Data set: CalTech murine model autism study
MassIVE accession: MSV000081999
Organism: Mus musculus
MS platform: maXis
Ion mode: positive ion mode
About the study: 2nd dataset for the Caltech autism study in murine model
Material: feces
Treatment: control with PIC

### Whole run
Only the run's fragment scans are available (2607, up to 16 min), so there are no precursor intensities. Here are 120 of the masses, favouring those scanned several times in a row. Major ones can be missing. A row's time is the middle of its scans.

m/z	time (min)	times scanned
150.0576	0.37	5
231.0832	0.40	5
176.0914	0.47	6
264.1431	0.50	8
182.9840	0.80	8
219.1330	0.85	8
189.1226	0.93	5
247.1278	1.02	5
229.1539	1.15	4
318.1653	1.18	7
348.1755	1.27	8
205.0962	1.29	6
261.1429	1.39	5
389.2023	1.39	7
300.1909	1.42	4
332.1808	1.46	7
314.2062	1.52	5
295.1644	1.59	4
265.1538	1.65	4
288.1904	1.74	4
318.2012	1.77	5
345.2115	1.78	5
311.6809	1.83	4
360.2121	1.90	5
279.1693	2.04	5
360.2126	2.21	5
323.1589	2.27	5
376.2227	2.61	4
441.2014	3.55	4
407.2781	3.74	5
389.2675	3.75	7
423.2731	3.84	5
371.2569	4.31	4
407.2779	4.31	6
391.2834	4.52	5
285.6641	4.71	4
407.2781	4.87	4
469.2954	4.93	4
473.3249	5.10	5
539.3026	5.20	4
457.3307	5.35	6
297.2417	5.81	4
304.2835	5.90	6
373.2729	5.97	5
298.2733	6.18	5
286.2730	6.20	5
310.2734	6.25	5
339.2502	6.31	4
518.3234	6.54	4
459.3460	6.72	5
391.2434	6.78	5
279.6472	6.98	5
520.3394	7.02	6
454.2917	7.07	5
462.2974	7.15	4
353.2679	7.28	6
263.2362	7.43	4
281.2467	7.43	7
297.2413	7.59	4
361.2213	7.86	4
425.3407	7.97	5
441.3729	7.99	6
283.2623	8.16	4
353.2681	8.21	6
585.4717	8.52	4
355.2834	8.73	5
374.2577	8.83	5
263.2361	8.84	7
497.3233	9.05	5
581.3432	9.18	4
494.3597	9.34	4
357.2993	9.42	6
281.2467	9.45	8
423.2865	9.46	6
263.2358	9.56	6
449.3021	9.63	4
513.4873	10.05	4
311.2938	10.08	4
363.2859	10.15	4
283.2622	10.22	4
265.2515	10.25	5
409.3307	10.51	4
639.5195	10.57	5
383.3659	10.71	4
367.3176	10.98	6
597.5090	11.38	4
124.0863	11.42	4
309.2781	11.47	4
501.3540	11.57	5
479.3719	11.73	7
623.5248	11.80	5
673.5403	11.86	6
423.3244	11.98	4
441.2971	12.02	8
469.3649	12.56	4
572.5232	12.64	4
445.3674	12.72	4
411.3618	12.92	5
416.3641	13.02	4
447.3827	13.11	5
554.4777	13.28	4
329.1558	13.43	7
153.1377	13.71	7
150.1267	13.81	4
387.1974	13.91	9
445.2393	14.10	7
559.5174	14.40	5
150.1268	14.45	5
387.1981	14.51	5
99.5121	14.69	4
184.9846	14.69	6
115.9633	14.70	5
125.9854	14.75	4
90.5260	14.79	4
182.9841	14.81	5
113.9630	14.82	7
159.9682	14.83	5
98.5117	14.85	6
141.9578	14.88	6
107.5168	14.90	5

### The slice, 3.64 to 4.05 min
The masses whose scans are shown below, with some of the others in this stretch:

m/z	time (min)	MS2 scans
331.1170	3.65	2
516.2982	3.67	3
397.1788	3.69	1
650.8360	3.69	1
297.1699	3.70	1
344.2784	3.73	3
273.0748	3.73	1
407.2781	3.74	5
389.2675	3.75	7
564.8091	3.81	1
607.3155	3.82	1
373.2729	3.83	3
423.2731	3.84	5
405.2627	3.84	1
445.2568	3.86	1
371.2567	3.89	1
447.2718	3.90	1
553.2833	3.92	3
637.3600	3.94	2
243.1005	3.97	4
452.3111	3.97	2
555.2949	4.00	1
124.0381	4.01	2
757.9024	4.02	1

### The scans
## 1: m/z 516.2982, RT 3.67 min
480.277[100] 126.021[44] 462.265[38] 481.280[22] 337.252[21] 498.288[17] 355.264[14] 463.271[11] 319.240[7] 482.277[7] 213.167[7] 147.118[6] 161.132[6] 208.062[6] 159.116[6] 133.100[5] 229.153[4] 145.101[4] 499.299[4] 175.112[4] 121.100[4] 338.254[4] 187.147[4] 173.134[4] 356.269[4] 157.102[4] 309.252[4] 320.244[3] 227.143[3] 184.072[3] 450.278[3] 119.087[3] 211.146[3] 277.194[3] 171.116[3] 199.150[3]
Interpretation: [M+H]+ of C26H45NO7S: taurohyocholic acid, CC(CCC(=O)NCCS(=O)(=O)O)C1CCC2C3C(O)C(O)C4CC(O)CCC4(C)C3CCC12C, or an isomer much like it. Confidence 0.93. Likely class: Steroids and steroid derivatives.
Ranked candidates for C26H45NO7S [M+H]+: taurohyocholic acid, CC(CCC(=O)NCCS(=O)(=O)O)C1CCC2C3C(O)C(O)C4CC(O)CCC4(C)C3CCC12C, p=0.30; CC(CCC(=O)NCCS(=O)(=O)O)C1CCC2C3CC(O)C4CC(O)CCC4(C)C3CC(O)C12C, p=0.07; CC(CCC(=O)NCCS(=O)(=O)O)C1CCC2C3(O)CCC4CC(O)CCC4(C)C3CC(O)C12C, p=0.05; other, p=0.58
Peak formulas, by exact mass: 498.288 C26H44NO6S+; 480.277 C26H42NO5S+; 462.265 C26H40NO4S+; 355.264 C21H39O2S+; 337.252 C24H33O+; 319.240 C24H31+; 208.062 C7H14NO4S+; 175.112 C12H15O+; 161.132 C12H17+; 159.116 C12H15+; 145.101 C11H13+; 133.100 C10H13+; 126.021 C2H8NO3S+; 121.100 C9H13+

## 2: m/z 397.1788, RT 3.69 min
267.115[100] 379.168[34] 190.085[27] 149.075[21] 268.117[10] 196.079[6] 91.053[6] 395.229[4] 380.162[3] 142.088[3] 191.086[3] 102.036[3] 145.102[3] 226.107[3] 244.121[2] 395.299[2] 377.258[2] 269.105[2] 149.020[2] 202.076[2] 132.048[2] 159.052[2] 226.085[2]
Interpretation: Likely formula C19H28N2O5S ([M+H]+, ion C19H29N2O5S+). Confidence 0.93.
Ranked candidates for C19H28N2O5S [M+H]+: CC(C)(CO)C(O)C(=O)NCCC(=O)NCCSC(=O)Cc1ccccc1 (in silico), p=0.21; other, p=0.79
Peak formulas, by exact mass: 379.168 C19H27N2O4S+; 267.115 C13H19N2O2S+; 196.079 C10H14NOS+; 190.085 C11H12NO2+; 91.053 C7H7+

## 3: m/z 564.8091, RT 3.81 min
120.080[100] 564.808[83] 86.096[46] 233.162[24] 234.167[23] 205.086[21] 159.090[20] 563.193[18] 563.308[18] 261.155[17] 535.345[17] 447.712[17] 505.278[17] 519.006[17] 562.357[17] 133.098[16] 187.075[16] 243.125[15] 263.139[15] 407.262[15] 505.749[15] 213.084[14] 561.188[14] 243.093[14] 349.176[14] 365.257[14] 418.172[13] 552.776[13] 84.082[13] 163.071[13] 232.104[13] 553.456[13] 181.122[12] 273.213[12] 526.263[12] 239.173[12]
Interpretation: Small ions: 159.090 C10H11N2+, 120.080 C8H10N+, 86.096 C5H12N+. Commonly read as 159.090 (tryptophan immonium), 120.080 (phenylalanine immonium), 86.096 (leucine or isoleucine immonium), though other structures fit. No confident formula. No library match.

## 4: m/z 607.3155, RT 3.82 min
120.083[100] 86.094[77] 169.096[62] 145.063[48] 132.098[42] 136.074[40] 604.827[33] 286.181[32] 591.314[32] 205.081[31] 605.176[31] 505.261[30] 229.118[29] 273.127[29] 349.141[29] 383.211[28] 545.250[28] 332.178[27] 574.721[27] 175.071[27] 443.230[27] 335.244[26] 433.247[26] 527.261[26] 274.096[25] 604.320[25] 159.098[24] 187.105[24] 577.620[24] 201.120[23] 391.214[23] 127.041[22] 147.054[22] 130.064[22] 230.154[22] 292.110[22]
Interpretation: Small ions: 169.096 C8H13N2O2+, 130.064 C9H8N+. Commonly read as 130.064 (indole methylene), though other structures fit. No confident formula. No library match.

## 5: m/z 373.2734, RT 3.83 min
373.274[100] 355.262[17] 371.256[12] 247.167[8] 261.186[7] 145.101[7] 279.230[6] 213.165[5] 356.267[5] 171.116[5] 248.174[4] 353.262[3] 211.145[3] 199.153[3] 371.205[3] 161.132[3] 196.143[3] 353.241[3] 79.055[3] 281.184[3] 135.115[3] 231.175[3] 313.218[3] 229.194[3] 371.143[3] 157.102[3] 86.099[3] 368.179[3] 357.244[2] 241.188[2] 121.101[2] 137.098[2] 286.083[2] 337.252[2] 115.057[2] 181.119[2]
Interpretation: Composition C24H37O3+; not identified further.

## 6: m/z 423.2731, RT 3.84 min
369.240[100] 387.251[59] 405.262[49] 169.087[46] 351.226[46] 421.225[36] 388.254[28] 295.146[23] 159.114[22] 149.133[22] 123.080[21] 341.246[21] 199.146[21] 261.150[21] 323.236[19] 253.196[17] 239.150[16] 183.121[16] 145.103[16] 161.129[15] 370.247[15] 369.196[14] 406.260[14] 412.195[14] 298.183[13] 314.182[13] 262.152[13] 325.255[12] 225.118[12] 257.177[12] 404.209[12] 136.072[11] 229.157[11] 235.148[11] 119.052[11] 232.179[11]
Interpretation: Likely formula C24H38O6 ([M+H]+, ion C24H39O6+).

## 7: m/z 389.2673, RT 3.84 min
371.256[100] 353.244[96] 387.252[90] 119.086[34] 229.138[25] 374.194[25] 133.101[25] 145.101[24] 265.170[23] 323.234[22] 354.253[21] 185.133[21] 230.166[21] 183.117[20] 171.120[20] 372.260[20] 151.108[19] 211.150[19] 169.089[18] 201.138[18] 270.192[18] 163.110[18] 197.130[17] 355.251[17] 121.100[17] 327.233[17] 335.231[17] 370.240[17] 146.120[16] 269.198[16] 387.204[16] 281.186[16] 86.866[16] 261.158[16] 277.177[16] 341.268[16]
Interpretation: Neutral losses: H2O to 371.256. Small ions: 133.101 C10H13+, 121.100 C9H13+, 119.086 C9H11+. No confident formula. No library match.

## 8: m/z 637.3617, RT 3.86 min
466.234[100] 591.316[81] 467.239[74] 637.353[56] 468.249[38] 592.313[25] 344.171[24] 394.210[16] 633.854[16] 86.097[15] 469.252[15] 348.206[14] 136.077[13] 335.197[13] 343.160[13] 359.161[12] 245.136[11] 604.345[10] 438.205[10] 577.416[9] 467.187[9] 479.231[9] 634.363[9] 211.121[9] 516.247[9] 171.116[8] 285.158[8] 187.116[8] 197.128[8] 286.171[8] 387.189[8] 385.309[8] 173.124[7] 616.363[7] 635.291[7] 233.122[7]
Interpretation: Small ions: 171.116 C13H15+, 86.097 C5H12N+. No confident formula. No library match.

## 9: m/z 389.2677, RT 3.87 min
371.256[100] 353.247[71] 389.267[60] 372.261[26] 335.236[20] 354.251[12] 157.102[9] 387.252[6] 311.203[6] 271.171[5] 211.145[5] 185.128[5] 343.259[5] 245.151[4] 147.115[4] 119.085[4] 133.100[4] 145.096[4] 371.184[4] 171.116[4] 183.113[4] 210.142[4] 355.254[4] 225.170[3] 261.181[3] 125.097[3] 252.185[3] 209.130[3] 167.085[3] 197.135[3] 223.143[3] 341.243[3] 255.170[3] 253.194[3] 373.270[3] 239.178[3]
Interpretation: Composition C24H37O4+; not identified further. Confidence 1.00. Likely class: Steroids and steroid derivatives.
Ranked candidates: 3beta-Hydroxy-11-oxo-5beta-chol-8-en-24-oic Acid, CC(CCC(=O)O)C1CCC2C3=C(C(=O)CC21C)C1(C)CCC(O)CC1CC3 as [M+H]+, p=0.04; 3,12-Diketocholanic acid, CC(CCC(=O)O)C1CCC2C3CCC4CC(=O)CCC4(C)C3CC(=O)C12C as [M+H]+, p=0.04; 3beta,7alpha,12alpha-Trihydroxychol-5-en-24-oic Acid, CC(CCC(=O)O)C1CCC2C3C(O)C=C4CC(O)CCC4(C)C3CC(O)C12C as [M+H-H2O]+, p=0.03; other, p=0.89
Peak formulas, by exact mass: 389.267 C24H37O4+ precursor; 371.256 C24H35O3+; 353.247 C24H33O2+; 335.236 C24H31O+; 245.151 C16H21O2+; 119.085 C9H11+

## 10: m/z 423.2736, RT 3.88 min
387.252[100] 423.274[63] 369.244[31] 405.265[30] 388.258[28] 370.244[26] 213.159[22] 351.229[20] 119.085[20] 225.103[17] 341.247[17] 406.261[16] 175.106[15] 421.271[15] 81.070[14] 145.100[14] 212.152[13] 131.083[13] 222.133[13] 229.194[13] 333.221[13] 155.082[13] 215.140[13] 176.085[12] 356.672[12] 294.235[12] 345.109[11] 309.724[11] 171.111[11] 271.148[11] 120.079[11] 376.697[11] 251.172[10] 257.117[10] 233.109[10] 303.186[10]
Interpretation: Composition C24H39O6+; not identified further.

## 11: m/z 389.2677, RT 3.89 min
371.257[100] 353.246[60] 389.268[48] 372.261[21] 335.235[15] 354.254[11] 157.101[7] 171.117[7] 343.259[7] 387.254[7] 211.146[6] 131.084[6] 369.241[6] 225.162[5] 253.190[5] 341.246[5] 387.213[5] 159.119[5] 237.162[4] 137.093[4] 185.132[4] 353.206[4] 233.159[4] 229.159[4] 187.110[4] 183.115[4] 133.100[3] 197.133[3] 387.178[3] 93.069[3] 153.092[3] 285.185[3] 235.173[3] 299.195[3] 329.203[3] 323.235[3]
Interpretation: Composition C24H37O4+; not identified further. Confidence 1.00. Likely class: Steroids and steroid derivatives.
Ranked candidates: 3beta-Hydroxy-11-oxo-5beta-chol-8-en-24-oic Acid, CC(CCC(=O)O)C1CCC2C3=C(C(=O)CC21C)C1(C)CCC(O)CC1CC3 as [M+H]+, p=0.04; 3,12-Diketocholanic acid, CC(CCC(=O)O)C1CCC2C3CCC4CC(=O)CCC4(C)C3CC(=O)C12C as [M+H]+, p=0.04; 3beta,7alpha,12alpha-Trihydroxychol-5-en-24-oic Acid, CC(CCC(=O)O)C1CCC2C3C(O)C=C4CC(O)CCC4(C)C3CC(O)C12C as [M+H-H2O]+, p=0.03; other, p=0.89
Peak formulas, by exact mass: 389.268 C24H37O4+ precursor; 371.257 C24H35O3+; 354.254 C24H34O2+•; 353.246 C24H33O2+; 341.246 C23H33O2+; 335.235 C24H31O+; 225.162 C17H21+; 211.146 C16H19+; 185.132 C14H17+; 157.101 C12H13+; 131.084 C10H11+

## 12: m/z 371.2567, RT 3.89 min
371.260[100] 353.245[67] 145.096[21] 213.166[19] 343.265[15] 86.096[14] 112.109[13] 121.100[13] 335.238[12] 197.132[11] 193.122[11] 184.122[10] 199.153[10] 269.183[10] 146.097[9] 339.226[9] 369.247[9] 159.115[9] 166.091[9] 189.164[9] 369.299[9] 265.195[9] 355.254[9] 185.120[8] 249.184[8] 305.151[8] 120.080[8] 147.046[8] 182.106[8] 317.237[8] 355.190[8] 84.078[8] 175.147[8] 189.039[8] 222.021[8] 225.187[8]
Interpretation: Neutral losses: H2O to 353.245. Small ions: 145.096 C6H13N2O2+, 121.100 C9H13+, 120.080 C8H10N+, 86.096 C5H12N+. Commonly read as 86.096 (leucine or isoleucine immonium), though other structures fit. No confident formula. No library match.

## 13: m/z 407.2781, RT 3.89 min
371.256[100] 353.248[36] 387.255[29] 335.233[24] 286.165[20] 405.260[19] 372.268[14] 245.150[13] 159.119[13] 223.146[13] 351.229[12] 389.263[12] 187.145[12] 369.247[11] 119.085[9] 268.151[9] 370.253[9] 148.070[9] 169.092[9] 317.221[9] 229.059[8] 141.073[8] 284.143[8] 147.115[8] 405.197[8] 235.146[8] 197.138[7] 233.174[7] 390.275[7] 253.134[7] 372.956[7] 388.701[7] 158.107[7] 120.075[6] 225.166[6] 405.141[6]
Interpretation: Composition C24H39O5+; not identified further.

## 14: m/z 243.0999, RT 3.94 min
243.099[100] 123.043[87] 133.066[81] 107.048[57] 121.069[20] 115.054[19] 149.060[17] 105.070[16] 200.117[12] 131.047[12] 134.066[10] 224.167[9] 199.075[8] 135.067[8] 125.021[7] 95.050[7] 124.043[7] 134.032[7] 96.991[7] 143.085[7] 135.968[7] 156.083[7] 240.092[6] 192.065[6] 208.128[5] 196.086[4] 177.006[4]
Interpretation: Likely formula C15H14O3 ([M+H]+, ion C15H15O3+). A better scan would help confirm this. Confidence 0.78.
Ranked candidates for C15H14O3 [M+H]+: Equol, Oc1ccc(C2COc3cc(O)ccc3C2)cc1, p=0.27; 3-(3-hydroxyphenyl)-3,4-dihydro-2H-1-benzopyran-7-ol, Oc1cccc(C2COc3cc(O)ccc3C2)c1, p=0.03; other, p=0.70
Peak formulas, by exact mass: 243.099 C15H15O3+ precursor; 143.085 C11H11+; 123.043 C7H7O2+; 115.054 C9H7+; 107.048 C7H7O+; 105.070 C8H9+; 96.991 C4HO3+

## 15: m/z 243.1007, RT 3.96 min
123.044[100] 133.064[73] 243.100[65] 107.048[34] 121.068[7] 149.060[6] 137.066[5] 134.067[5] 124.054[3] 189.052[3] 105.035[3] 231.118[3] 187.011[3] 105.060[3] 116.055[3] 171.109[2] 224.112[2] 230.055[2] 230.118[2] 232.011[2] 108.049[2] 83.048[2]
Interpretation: Likely formula C15H14O3 ([M+H]+, ion C15H15O3+). A better scan would help confirm this. Confidence 0.81.
Ranked candidates for C15H14O3 [M+H]+: Equol, Oc1ccc(C2COc3cc(O)ccc3C2)cc1, p=0.31; 3-(3-hydroxyphenyl)-3,4-dihydro-2H-1-benzopyran-7-ol, Oc1cccc(C2COc3cc(O)ccc3C2)c1, p=0.04; other, p=0.65
Peak formulas, by exact mass: 243.100 C15H15O3+ precursor; 149.060 C9H9O2+; 133.064 C9H9O+; 123.044 C7H7O2+; 107.048 C7H7O+

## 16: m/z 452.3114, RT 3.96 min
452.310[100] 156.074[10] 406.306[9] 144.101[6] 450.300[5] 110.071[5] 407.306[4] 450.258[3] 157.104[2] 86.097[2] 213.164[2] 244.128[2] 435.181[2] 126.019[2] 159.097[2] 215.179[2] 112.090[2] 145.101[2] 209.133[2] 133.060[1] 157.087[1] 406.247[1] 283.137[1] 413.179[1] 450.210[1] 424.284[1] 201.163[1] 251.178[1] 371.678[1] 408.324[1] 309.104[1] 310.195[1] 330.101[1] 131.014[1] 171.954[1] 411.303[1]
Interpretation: Best ion formula, uncertain: C24H42N3O5+. A better scan would help confirm this.

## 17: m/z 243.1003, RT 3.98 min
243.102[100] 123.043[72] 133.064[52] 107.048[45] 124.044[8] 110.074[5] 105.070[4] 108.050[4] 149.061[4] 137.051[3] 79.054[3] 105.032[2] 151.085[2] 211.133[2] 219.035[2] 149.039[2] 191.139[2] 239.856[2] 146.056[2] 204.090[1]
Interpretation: Likely formula C15H14O3 ([M+H]+, ion C15H15O3+). A better scan would help confirm this. Confidence 0.81.
Ranked candidates for C15H14O3 [M+H]+: Equol, Oc1ccc(C2COc3cc(O)ccc3C2)cc1, p=0.31; 3-(3-hydroxyphenyl)-3,4-dihydro-2H-1-benzopyran-7-ol, Oc1cccc(C2COc3cc(O)ccc3C2)c1, p=0.04; other, p=0.65
Peak formulas, by exact mass: 243.102 C15H15O3+ precursor; 133.064 C9H9O+; 123.043 C7H7O2+; 107.048 C7H7O+; 105.070 C8H9+

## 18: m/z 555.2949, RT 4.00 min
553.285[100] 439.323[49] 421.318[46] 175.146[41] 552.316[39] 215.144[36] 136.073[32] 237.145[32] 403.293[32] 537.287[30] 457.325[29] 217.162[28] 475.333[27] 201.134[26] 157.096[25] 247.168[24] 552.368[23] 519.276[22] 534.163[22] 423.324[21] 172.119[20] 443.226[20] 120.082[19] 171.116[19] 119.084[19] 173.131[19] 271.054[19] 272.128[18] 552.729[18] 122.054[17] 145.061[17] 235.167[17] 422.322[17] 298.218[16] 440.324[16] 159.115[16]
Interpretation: Small ions: 173.131 C13H17+, 171.116 C13H15+. No confident formula. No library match.

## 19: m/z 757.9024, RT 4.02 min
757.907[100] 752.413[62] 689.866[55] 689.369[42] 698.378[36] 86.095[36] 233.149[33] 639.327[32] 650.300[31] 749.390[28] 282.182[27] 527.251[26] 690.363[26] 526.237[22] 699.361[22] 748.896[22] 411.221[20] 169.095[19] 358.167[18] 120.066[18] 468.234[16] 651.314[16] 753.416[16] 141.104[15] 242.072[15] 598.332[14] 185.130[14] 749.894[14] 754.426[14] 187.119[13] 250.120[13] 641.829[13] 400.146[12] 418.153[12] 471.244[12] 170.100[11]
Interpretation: Small ions: 86.095 C5H12N+. Commonly read as 86.095 (leucine or isoleucine immonium), though other structures fit. No confident formula. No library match.

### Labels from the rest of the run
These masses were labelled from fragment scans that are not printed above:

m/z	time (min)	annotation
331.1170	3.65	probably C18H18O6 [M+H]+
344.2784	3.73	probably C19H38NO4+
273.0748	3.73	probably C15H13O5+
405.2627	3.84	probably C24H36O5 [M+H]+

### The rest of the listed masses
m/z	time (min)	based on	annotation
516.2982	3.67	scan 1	taurohyocholic acid or an isomer, C26H45NO7S [M+H]+
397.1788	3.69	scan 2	probably C19H28N2O5S [M+H]+
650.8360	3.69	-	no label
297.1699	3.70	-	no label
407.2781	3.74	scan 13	probably C24H39O5+
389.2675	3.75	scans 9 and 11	C24H37O4+
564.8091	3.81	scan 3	no label
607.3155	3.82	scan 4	no label
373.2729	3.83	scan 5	probably C24H37O3+
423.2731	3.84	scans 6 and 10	probably C24H38O6 [M+H]+
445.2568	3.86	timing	probably [M+Na]+ of the molecule that gives 423.2731 (C24H38O6)
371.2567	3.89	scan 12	no label
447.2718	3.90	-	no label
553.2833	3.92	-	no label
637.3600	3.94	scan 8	no label
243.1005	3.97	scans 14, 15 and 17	probably C15H14O3 [M+H]+
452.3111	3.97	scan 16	tentatively C24H42N3O5+
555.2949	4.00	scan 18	no label
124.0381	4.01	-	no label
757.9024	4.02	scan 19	no label

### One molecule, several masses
- At 3.84 min, 2 masses probably come from one molecule, C24H38O6: 423.2731 [M+H]+ and 445.2568 [M+Na]+.